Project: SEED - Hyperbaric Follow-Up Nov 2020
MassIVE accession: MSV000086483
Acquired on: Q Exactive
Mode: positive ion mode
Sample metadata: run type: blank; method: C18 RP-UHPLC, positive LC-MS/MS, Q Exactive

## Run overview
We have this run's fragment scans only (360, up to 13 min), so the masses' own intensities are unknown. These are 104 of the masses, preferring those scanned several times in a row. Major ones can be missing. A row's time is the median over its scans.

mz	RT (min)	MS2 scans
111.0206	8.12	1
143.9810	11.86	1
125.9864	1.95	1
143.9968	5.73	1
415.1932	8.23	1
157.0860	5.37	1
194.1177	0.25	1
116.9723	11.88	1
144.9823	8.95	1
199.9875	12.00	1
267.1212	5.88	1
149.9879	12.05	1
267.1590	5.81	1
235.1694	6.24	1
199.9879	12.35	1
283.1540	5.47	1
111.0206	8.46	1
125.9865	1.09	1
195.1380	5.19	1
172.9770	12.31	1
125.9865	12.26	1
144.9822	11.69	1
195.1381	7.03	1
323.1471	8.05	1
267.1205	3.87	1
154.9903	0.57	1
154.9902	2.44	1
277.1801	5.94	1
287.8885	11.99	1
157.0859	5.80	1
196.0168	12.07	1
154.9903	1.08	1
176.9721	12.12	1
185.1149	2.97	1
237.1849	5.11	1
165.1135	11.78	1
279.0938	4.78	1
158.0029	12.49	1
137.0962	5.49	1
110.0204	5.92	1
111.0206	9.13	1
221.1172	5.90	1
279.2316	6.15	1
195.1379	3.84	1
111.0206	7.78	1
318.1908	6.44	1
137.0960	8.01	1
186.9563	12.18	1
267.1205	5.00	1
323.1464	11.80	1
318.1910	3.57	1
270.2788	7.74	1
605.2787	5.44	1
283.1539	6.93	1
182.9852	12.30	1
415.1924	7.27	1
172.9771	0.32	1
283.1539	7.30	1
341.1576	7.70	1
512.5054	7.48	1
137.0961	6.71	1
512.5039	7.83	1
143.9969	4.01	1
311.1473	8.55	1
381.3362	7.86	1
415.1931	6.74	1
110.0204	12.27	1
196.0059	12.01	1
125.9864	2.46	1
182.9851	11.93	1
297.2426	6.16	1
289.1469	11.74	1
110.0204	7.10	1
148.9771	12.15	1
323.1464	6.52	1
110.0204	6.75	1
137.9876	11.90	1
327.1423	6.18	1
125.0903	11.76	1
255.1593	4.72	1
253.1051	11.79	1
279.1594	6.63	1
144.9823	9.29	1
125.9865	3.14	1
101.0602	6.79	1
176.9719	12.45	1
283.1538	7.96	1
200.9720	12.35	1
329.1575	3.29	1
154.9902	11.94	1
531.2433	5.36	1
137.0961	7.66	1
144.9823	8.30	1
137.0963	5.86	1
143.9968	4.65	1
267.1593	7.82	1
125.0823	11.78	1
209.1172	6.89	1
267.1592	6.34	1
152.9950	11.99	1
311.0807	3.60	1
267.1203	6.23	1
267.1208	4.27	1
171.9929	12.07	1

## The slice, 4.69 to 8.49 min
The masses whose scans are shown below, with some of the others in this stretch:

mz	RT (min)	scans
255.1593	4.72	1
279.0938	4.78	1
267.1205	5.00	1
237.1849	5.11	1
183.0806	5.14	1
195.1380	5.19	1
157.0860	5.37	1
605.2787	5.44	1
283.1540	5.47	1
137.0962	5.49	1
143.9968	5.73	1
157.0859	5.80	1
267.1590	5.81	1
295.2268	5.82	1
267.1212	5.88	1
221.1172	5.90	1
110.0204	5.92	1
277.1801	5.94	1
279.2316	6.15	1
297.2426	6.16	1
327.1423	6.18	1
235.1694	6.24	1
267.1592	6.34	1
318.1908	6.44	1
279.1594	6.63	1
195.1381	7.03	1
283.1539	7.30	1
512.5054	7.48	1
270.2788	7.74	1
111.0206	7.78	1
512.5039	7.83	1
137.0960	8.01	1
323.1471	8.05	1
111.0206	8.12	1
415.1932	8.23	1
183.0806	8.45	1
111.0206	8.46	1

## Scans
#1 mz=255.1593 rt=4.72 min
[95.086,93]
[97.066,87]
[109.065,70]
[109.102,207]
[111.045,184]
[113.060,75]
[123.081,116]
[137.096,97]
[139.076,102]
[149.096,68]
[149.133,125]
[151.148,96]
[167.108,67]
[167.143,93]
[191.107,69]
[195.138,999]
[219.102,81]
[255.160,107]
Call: The ion is C14H23O4+. Confidence 0.99.

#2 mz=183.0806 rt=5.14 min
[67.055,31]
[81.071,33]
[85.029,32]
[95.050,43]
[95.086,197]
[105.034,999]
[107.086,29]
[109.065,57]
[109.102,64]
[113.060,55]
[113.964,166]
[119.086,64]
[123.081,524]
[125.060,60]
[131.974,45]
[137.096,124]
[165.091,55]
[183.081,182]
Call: C13H10O, seen as [M+H]+; assigned to Benzophenone, O=C(c1ccccc1)c1ccccc1.

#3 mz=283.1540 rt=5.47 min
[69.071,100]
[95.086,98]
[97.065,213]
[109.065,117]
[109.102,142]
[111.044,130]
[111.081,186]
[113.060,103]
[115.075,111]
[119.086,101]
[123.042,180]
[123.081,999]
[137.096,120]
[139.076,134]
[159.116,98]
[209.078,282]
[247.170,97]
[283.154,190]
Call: Fragments: 111.081 C7H11O+, 109.102 C8H13+, 97.065 C6H9O+. Ion C15H23O5+, likely [M+H]+ of C15H22O5; structure open. Confidence 0.85.

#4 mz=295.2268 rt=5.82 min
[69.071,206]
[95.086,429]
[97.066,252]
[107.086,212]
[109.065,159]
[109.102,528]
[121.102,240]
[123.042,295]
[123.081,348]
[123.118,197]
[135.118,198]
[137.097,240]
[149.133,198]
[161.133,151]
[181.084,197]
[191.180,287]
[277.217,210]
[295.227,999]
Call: The ion is C18H31O3+. Confidence 0.99.

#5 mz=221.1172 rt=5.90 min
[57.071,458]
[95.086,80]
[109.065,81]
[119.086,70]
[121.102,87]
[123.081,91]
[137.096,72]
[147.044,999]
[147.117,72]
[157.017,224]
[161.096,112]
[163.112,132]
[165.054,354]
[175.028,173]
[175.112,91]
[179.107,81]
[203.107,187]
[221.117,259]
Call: Assigned product ions: 203.107 C13H15O2+, 165.054 C9H9O3+, 163.112 C11H15O+, 161.096 C11H13O+, 147.044 C9H7O2+, 57.071 C4H9+. Ion C13H17O3+, likely [M+H]+ of C13H16O3; structure open. Confidence 0.97.

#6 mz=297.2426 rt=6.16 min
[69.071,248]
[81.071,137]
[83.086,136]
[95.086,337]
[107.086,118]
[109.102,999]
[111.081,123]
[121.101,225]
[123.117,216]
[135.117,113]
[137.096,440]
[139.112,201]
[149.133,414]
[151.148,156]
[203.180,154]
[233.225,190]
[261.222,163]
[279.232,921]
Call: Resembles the [M+H-2H2O]+ spectrum of FA 18:2;O3 (m/z 293.2111); the precursor differs by +H4. That gives C18H33O3+. The link is tentative.

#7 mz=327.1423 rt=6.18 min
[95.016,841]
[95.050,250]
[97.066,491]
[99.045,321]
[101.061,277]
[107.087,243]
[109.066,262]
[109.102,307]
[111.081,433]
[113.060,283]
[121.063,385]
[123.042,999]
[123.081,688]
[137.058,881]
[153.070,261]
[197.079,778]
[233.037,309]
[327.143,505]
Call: Ion C14H24NaO7+, likely [M+Na]+ of C14H24O7; structure open. Confidence 0.72.

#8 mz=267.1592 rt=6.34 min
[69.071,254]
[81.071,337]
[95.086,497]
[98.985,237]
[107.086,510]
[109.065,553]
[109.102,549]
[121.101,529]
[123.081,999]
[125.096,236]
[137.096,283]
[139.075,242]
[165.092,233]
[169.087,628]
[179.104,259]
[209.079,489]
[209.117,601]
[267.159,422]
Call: Peaks explained: 209.117 C12H17O3+, 169.087 C9H13O3+. Ion C15H23O4+, likely [M+H]+ of C15H22O4; structure open. Confidence 0.74.

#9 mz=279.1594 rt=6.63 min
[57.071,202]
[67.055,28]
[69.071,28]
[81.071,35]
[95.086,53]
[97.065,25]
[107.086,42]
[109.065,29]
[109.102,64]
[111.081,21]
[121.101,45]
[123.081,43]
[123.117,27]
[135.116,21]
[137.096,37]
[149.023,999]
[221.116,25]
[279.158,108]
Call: Fragments: 149.023 C8H5O3+, 137.096 C9H13O+, 121.101 C9H13+, 109.102 C8H13+, 95.086 C7H11+, 81.071 C6H9+. C16H22O4, [M+H]+: Dibutyl phthalate or an isomer (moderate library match). CCCCOC(=O)c1ccccc1C(=O)OCCCC The spectrum does not separate it from Diisobutyl phthalate (CC(C)COC(=O)c1ccccc1C(=O)OCC(C)C).

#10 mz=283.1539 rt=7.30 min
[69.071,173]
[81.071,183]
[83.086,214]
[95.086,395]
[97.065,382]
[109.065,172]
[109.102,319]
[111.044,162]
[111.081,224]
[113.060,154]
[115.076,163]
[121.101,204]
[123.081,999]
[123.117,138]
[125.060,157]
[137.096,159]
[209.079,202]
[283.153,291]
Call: Assigned product ions: 97.065 C6H9O+, 95.086 C7H11+. Ion C15H23O5+, likely [M+H]+ of C15H22O5; structure open. Confidence 0.77.

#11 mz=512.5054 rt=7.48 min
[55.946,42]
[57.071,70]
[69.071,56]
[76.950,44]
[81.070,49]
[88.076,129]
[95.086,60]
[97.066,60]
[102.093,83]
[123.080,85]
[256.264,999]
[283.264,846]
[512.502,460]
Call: The ion is C32H66NO3+. Confidence 0.99.

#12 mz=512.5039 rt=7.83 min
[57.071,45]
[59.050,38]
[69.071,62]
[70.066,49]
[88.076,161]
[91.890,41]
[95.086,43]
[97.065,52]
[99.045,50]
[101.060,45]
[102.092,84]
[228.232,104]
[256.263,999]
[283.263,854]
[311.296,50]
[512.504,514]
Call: Fragment formulas: 283.263 C18H35O2+, 256.263 C16H34NO+, 228.232 C14H30NO+, 102.092 C5H12NO+, 88.076 C4H10NO+, 69.071 C5H9+. The ion is C32H66NO3+. Confidence 0.99.

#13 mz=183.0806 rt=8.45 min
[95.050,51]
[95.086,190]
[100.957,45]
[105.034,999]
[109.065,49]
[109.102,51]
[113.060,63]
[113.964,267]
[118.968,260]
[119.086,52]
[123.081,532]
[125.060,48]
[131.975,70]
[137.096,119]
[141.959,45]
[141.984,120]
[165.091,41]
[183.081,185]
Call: C13H10O, seen as [M+H]+; assigned to Benzophenone, O=C(c1ccccc1)c1ccccc1.

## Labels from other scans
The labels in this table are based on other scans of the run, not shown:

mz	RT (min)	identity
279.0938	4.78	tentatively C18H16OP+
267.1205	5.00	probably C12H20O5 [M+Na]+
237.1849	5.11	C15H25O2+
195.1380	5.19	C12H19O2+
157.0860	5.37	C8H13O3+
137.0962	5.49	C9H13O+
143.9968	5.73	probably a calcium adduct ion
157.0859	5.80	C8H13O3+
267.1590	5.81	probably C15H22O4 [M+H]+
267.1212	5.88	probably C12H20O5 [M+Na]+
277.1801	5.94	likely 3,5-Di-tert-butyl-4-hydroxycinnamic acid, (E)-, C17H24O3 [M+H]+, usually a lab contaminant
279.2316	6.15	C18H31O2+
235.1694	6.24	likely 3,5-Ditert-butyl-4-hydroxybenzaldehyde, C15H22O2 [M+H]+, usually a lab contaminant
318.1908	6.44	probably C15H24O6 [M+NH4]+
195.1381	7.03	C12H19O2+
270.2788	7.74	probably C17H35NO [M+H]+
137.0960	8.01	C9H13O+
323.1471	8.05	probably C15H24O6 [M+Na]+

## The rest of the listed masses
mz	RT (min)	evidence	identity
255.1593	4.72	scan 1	C14H23O4+
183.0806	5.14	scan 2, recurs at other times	likely Benzophenone, C13H10O [M+H]+, usually a lab contaminant (perhaps background, or a peak's tail)
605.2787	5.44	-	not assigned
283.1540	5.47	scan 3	probably C15H22O5 [M+H]+
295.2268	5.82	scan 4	C18H31O3+
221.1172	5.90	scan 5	probably C13H16O3 [M+H]+
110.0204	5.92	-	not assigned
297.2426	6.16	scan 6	C18H33O3+
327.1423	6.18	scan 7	probably C14H24O7 [M+Na]+
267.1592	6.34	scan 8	probably C15H22O4 [M+H]+
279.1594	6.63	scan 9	tentatively Dibutyl phthalate or an isomer, C16H22O4 [M+H]+, usually a lab contaminant
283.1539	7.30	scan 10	probably C15H22O5 [M+H]+
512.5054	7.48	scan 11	C32H66NO3+
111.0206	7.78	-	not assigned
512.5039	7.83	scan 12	C32H66NO3+
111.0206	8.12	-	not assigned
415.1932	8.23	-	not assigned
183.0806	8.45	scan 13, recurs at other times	likely Benzophenone, C13H10O [M+H]+, usually a lab contaminant (perhaps background, or a peak's tail)
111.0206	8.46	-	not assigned